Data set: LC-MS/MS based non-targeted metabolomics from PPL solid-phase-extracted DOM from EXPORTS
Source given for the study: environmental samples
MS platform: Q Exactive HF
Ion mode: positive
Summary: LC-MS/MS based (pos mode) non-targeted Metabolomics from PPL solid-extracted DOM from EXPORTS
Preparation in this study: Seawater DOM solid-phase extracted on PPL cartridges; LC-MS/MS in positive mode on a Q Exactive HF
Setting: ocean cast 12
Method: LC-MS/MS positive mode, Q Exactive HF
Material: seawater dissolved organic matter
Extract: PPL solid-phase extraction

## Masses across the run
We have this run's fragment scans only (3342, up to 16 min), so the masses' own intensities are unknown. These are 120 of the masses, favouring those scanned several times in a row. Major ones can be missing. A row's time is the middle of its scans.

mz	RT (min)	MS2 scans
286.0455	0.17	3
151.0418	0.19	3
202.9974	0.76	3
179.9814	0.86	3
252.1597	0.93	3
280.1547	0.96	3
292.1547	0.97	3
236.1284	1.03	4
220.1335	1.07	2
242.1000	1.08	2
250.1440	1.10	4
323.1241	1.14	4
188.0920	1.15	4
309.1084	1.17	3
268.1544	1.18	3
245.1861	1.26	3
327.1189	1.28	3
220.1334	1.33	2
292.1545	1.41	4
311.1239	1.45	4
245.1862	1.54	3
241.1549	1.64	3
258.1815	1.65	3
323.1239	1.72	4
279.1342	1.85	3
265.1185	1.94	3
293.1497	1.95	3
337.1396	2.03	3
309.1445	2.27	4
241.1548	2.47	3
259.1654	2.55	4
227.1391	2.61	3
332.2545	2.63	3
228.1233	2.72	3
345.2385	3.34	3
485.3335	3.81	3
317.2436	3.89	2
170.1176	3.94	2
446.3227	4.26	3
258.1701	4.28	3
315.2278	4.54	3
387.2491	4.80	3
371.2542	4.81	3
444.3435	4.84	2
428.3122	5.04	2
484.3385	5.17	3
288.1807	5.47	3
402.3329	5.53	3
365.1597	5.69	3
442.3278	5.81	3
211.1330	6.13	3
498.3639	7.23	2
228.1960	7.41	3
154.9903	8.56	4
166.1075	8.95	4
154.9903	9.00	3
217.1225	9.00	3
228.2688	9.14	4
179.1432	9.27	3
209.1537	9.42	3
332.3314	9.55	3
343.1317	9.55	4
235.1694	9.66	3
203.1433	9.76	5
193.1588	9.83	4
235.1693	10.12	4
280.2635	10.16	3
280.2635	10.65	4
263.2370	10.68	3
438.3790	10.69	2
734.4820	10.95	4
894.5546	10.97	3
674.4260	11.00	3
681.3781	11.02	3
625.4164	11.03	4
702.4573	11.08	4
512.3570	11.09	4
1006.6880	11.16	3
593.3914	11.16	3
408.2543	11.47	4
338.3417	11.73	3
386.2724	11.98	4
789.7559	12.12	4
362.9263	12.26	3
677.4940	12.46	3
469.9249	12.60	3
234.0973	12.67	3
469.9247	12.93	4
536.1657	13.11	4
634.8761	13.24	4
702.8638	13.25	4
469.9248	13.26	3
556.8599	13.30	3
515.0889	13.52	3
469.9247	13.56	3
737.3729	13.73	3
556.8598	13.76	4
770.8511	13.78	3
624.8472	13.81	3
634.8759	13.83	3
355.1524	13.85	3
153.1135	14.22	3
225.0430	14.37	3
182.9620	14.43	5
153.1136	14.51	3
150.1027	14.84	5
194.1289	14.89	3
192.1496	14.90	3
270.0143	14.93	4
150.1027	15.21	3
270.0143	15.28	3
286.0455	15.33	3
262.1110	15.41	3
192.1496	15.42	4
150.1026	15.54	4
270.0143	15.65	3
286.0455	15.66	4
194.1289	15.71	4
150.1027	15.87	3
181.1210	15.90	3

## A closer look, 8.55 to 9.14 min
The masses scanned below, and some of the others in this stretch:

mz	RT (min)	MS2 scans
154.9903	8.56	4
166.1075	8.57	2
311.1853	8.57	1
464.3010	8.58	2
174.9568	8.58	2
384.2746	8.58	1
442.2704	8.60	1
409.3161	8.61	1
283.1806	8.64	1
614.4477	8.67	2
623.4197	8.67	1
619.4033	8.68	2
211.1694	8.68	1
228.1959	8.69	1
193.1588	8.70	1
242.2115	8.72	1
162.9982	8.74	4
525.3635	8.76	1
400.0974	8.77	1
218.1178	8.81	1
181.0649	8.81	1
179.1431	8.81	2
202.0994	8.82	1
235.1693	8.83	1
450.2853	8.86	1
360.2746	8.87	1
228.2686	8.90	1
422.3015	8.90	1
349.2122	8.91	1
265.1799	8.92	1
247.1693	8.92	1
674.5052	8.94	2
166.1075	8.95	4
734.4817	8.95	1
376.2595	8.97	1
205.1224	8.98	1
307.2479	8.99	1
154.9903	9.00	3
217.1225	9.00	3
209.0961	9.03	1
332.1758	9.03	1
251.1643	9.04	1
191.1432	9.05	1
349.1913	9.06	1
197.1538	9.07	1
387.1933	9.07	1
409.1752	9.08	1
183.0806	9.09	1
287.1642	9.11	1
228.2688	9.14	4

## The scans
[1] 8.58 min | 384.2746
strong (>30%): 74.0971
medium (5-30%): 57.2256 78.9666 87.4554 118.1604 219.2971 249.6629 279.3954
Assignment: Ion formula probably C21H38NO5+.
Peaks: 74.0971 C4H12N+

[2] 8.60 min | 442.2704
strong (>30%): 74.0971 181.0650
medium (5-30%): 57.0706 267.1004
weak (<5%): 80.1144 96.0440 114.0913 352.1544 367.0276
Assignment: Candidate ion formulas, none certain: C25H36N3O4+, score 0.79. Top candidate: [M+H]+ of C25H35N3O4. Under C25H36N3O4+: fragments: 181.0650 C13H9O+, 74.0971 C4H12N+, 57.0706 C4H9+.

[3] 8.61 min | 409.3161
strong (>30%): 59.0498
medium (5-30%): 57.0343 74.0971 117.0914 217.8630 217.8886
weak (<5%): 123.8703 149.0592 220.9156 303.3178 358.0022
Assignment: Ion formula probably C21H45O7+.
Possible structures for C21H44O7 [M+H]+ (probability): CC(O)COC(C)COC(C)COC(C)COC(C)COC(C)COC(C)C (in silico) 13%; none of these 87%
Peaks: 57.0343 C3H5O+; 59.0498 C3H7O+; 117.0914 C6H13O2+

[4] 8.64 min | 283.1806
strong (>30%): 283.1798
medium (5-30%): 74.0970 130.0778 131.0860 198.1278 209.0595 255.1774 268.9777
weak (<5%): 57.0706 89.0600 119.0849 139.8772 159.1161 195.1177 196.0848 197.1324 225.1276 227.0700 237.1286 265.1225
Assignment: The ion is C18H23N2O+.
Peaks: 57.0706 C4H9+; 74.0970 C4H12N+; 119.0849 C9H11+; 130.0778 C10H10+•; 131.0860 C10H11+; 195.1177 C15H15+ loss of C3H8N2O; 197.1324 C15H17+ loss of C3H6N2O; 198.1278 C14H16N+ loss of C4H7NO; 225.1276 C16H17O+ loss of C2H6N2; 237.1286 C17H17O+ loss of CH6N2; 283.1798 precursor

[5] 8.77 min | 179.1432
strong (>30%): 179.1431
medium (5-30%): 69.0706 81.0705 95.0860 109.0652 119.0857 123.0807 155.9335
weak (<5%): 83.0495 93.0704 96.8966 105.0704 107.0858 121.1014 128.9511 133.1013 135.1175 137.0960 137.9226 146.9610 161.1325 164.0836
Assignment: Likely formula C12H18O ([M+H]+, ion C12H19O+).
Peaks: 69.0706 C5H9+; 81.0705 C6H9+ loss of C6H10O; 83.0495 C5H7O+ loss of C7H12; 93.0704 C7H9+ loss of C5H10O; 95.0860 C7H11+ loss of C5H8O; 105.0704 C8H9+ loss of C4H10O; 107.0858 C8H11+ loss of C4H8O; 109.0652 C7H9O+ loss of C5H10; 119.0857 C9H11+ loss of C3H8O; 121.1014 C9H13+ loss of C3H6O; 123.0807 C8H11O+ loss of C4H8; 133.1013 C10H13+ loss of C2H6O; 135.1175 C10H15+ loss of C2H4O; 137.0960 C9H13O+ loss of C3H6; 161.1325 C12H17+ loss of H2O; 179.1431 precursor

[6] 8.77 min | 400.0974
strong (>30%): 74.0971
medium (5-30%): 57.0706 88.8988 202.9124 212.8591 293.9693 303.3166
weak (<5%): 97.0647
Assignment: Fragments with one fitting formula: 74.0971 C4H12N+, 57.0706 C4H9+.

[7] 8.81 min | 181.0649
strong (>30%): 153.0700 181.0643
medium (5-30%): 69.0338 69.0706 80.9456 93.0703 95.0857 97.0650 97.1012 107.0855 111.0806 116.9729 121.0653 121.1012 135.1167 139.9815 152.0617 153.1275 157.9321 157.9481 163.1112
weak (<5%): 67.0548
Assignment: The ion is C13H9O+.

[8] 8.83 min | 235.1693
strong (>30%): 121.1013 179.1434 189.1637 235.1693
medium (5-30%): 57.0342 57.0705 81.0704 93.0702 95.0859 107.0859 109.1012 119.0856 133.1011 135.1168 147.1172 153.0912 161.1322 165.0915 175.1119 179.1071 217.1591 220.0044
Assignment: Likely formula C15H22O2 ([M+H]+, ion C15H23O2+).
Peaks: 57.0342 C3H5O+; 57.0705 C4H9+; 81.0704 C6H9+; 93.0702 C7H9+; 95.0859 C7H11+; 107.0859 C8H11+; 109.1012 C8H13+; 119.0856 C9H11+; 121.1013 C9H13+; 133.1011 C10H13+; 135.1168 C10H15+; 147.1172 C11H15+ loss of C4H8O2; 153.0912 C9H13O2+ loss of C6H10; 161.1322 C12H17+ loss of C3H6O2; 165.0915 C10H13O2+ loss of C5H10; 175.1119 C12H15O+ loss of C3H8O; 179.1071 C11H15O2+ loss of C4H8; 179.1434 C12H19O+ loss of C3H4O; 189.1637 C14H21+ loss of CH2O2; 217.1591 C15H21O+ loss of H2O; 235.1693 precursor

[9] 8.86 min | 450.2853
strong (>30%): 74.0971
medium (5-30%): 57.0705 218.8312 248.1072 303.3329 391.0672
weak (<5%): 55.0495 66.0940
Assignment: Ion formula probably C25H40NO6+. This scan alone may not settle the call.
Peaks: 57.0705 C4H9+; 74.0971 C4H12N+

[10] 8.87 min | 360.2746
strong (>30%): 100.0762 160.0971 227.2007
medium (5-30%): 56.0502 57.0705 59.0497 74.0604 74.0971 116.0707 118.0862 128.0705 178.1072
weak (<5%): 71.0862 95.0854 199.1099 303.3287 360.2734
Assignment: Likely formula C19H37NO5 ([M+H]+, ion C19H38NO5+).
Peaks: 56.0502 C3H6N+; 57.0705 C4H9+; 59.0497 C3H7O+; 74.0604 C3H8NO+; 74.0971 C4H12N+; 95.0854 C7H11+; 100.0762 C5H10NO+; 116.0707 C5H10NO2+; 118.0862 C5H12NO2+; 128.0705 C6H10NO2+; 160.0971 C7H14NO3+; 178.1072 C7H16NO4+; 227.2007 C14H27O2+; 360.2734 precursor

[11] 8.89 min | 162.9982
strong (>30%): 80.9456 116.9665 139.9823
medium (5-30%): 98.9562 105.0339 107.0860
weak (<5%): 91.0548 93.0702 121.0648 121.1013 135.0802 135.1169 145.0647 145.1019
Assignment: Reads as inorganic or metal-containing ion.

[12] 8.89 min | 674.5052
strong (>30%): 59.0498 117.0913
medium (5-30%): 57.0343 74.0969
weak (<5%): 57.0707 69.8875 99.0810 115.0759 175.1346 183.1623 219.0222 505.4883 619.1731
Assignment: [M+NH4]+ of C33H68O12, probably PPG (11), CC(O)COC(C)COC(C)COC(C)COC(C)COC(C)COC(C)COC(C)COC(C)COC(C)COC(C)CO.
Possible structures for C33H68O12 [M+NH4]+ (probability): PPG (11), CC(O)COC(C)COC(C)COC(C)COC(C)COC(C)COC(C)COC(C)COC(C)COC(C)COC(C)CO 88%; none of these 12%
Peaks: 57.0343 C3H5O+; 59.0498 C3H7O+; 117.0913 C6H13O2+

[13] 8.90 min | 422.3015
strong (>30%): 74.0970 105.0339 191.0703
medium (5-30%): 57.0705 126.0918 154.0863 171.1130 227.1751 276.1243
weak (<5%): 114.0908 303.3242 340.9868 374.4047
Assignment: Fragments with one fitting formula: 171.1130 C8H15N2O2+, 154.0863 C8H12NO2+, 126.0918 C7H12NO+, 74.0970 C4H12N+, 57.0705 C4H9+.

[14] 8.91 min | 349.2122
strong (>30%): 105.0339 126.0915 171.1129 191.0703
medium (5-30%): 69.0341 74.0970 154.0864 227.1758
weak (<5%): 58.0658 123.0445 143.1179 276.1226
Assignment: Likely formula C19H28N2O4 ([M+H]+, ion C19H29N2O4+).
Peaks: 69.0341 C4H5O+; 74.0970 C4H12N+; 105.0339 C7H5O+; 123.0445 C7H7O2+; 126.0915 C7H12NO+; 143.1179 C7H15N2O+; 154.0864 C8H12NO2+; 171.1129 C8H15N2O2+; 191.0703 C11H11O3+; 227.1758 C12H23N2O2+

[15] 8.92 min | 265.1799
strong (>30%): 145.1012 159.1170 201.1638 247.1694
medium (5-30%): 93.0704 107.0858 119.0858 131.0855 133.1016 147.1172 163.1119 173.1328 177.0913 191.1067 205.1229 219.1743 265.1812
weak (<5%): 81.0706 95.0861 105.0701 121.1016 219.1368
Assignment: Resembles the [M+H]+ spectrum of parthenolide (C=C1C(=O)OC2C1CCC(C)=CCCC1(C)OC21, m/z 249.1485); the precursor differs by +CH4. So [M+H]+ of C16H24O3. The formula is firmer than the structure.
Peaks: 81.0706 C6H9+; 93.0704 C7H9+; 95.0861 C7H11+; 105.0701 C8H9+; 107.0858 C8H11+; 119.0858 C9H11+; 121.1016 C9H13+; 131.0855 C10H11+; 133.1016 C10H13+; 145.1012 C11H13+; 147.1172 C11H15+; 159.1170 C12H15+; 163.1119 C11H15O+; 173.1328 C13H17+ loss of C3H8O3; 191.1067 C12H15O2+ loss of C4H10O; 201.1638 C15H21+ loss of CH2O2 + H2O; 205.1229 C13H17O2+ loss of C3H8O; 219.1743 C15H23O+ loss of CH2O2; 247.1694 C16H23O2+ loss of H2O; 265.1812 precursor

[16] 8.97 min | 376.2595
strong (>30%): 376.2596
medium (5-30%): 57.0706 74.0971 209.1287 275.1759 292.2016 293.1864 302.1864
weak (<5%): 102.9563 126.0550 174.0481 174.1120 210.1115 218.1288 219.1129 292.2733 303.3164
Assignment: [M+H]+ of C21H33N3O3, probably CC(C)(C)C(=O)Nc1cc(NC(=O)C(C)(C)C)cc(NC(=O)C(C)(C)C)c1. Likely class: Benzene and substituted derivatives.
Possible structures for C21H33N3O3 [M+H]+ (probability): CC(C)(C)C(=O)Nc1cc(NC(=O)C(C)(C)C)cc(NC(=O)C(C)(C)C)c1 73%; none of these 27%
Peaks: 57.0706 C4H9+ (piece *C(C)(C)C); 74.0971 C4H12N+; 126.0550 C6H8NO2+; 209.1287 C11H17N2O2+; 218.1288 C12H16N3O+; 219.1129 C12H15N2O2+; 275.1759 C16H23N2O2+ (piece *c1cc(NC(=O)C(C)(C)C)cc(NC(=O)C(C)(C)C)c1); 293.1864 C16H25N2O3+ loss of C5H9N; 302.1864 C17H24N3O2+ loss of C4H10O; 376.2596 precursor

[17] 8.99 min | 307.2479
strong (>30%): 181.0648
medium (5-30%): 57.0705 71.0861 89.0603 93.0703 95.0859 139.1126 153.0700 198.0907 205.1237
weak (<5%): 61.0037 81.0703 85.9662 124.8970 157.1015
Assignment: The ion is C16H35O5+. This scan alone may not settle the call. Some main peaks are unassigned, so the spectrum may be mixed.

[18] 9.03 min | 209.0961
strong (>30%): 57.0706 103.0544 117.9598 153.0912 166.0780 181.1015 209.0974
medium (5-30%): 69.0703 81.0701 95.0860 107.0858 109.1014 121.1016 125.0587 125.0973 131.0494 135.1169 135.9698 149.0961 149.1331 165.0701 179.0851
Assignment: The ion is C15H13O+.

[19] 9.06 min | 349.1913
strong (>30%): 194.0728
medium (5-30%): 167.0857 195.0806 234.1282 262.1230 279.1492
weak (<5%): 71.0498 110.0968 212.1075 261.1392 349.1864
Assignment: The ion is C22H25N2O2+.
Peaks: 71.0498 C4H7O+; 110.0968 C7H12N+; 167.0857 C13H11+; 194.0728 C14H10O+•; 195.0806 C14H11O+; 234.1282 C17H16N+; 262.1230 C18H16NO+ loss of C4H9NO; 279.1492 C18H19N2O+ loss of C4H6O

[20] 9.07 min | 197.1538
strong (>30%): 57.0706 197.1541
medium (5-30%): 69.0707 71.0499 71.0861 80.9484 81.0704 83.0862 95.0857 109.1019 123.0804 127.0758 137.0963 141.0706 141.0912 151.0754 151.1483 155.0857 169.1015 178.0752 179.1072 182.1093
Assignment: Likely formula C12H20O2 ([M+H]+, ion C12H21O2+).
Peaks: 57.0706 C4H9+; 69.0707 C5H9+; 71.0499 C4H7O+; 71.0861 C5H11+; 81.0704 C6H9+; 83.0862 C6H11+; 95.0857 C7H11+; 109.1019 C8H13+ loss of C4H8O2; 123.0804 C8H11O+ loss of C4H10O; 127.0758 C7H11O2+ loss of C5H10; 137.0963 C9H13O+ loss of C3H8O; 141.0912 C8H13O2+ loss of C4H8; 151.1483 C11H19+ loss of CH2O2; 197.1541 precursor

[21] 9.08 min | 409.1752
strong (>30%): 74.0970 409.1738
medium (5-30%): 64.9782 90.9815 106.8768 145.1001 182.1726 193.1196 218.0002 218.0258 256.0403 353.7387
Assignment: Ion formula probably C21H26N2NaO5+. This ion alone may not settle the call.

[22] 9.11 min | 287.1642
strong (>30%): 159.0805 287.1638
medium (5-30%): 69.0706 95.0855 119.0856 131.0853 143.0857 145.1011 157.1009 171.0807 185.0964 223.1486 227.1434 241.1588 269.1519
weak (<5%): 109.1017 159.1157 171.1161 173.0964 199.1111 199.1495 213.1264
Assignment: Likely formula C18H22O3 ([M+H]+, ion C18H23O3+).
Possible structures for C18H22O3 [M+H]+ (probability): Cc1ccc2c(c1)C(=O)CC1C(C)(C(=O)O)CCCC21C 10%; CC(=O)c1ccc2c(c1)C1(C)CCCC2(C)C1CC(=O)O 5%; none of these 85%
Peaks: 69.0706 C5H9+; 95.0855 C7H11+; 109.1017 C8H13+; 119.0856 C9H11+; 131.0853 C10H11+; 143.0857 C11H11+; 145.1011 C11H13+; 157.1009 C12H13+; 159.0805 C11H11O+; 171.0807 C12H11O+; 185.0964 C13H13O+; 199.1495 C15H19+ loss of C3H4O3; 223.1486 C17H19+ loss of CH2O2 + H2O; 227.1434 C16H19O+ loss of C2H4O2; 241.1588 C17H21O+ loss of CH2O2; 287.1638 precursor

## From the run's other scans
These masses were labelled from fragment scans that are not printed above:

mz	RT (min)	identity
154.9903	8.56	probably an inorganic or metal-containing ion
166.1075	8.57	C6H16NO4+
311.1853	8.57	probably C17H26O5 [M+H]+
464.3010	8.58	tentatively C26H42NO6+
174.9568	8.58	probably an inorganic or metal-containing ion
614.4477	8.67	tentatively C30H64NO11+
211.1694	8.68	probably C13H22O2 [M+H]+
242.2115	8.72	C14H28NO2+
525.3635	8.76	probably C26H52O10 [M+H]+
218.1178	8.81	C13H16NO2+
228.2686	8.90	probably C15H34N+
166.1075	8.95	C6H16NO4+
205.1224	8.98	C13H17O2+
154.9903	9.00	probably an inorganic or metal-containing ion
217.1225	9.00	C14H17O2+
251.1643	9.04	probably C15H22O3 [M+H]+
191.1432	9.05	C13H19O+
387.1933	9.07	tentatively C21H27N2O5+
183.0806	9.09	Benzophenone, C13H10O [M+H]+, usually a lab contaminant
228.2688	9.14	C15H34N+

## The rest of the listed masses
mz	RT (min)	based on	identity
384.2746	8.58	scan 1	tentatively C21H38NO5+
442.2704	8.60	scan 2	unlabelled
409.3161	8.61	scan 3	tentatively C21H45O7+
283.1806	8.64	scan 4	C18H23N2O+
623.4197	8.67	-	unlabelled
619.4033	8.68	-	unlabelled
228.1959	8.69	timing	probably [M+NH4]+ of the molecule that gives 211.1694 (C13H22O2)
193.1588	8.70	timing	probably [M+H-H2O]+ of the molecule that gives 211.1694 (C13H22O2)
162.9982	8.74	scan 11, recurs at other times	probably an inorganic or metal-containing ion (perhaps background, or a peak's tail)
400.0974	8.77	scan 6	unlabelled
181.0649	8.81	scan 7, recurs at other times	probably C13H9O+ (perhaps background, or a peak's tail)
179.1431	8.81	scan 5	probably C12H18O [M+H]+
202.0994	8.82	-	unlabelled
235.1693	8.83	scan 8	probably C15H22O2 [M+H]+
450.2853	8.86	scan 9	tentatively C25H40NO6+
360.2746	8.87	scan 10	probably C19H37NO5 [M+H]+
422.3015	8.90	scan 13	unlabelled
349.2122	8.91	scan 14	probably C19H28N2O4 [M+H]+
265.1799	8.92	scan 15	probably C16H24O3 [M+H]+
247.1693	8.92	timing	probably [M+H-H2O]+ of the molecule that gives 265.1799 (C16H24O3)
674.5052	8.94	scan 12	likely PPG (11), C33H68O12 [M+NH4]+, usually a lab contaminant
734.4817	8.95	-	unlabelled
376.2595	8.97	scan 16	likely CC(C)(C)C(=O)Nc1cc(NC(=O)C(C)(C)C)cc(NC(=O)C(C)(C)C)c1, C21H33N3O3 [M+H]+, usually a lab contaminant
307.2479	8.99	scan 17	probably C16H35O5+ (the spectrum may be mixed)
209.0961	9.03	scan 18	probably C15H13O+
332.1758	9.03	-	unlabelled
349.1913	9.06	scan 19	C22H25N2O2+
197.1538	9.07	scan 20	probably C12H20O2 [M+H]+
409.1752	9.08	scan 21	tentatively C21H26N2NaO5+
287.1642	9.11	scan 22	probably C18H22O3 [M+H]+

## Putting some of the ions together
- At 8.68 min, 3 masses probably come from one molecule, C13H22O2: 211.1694 [M+H]+, 228.1959 [M+NH4]+ and 193.1588 [M+H-H2O]+.
- At 8.92 min, 2 masses probably come from one molecule, C16H24O3: 265.1799 [M+H]+ and 247.1693 [M+H-H2O]+.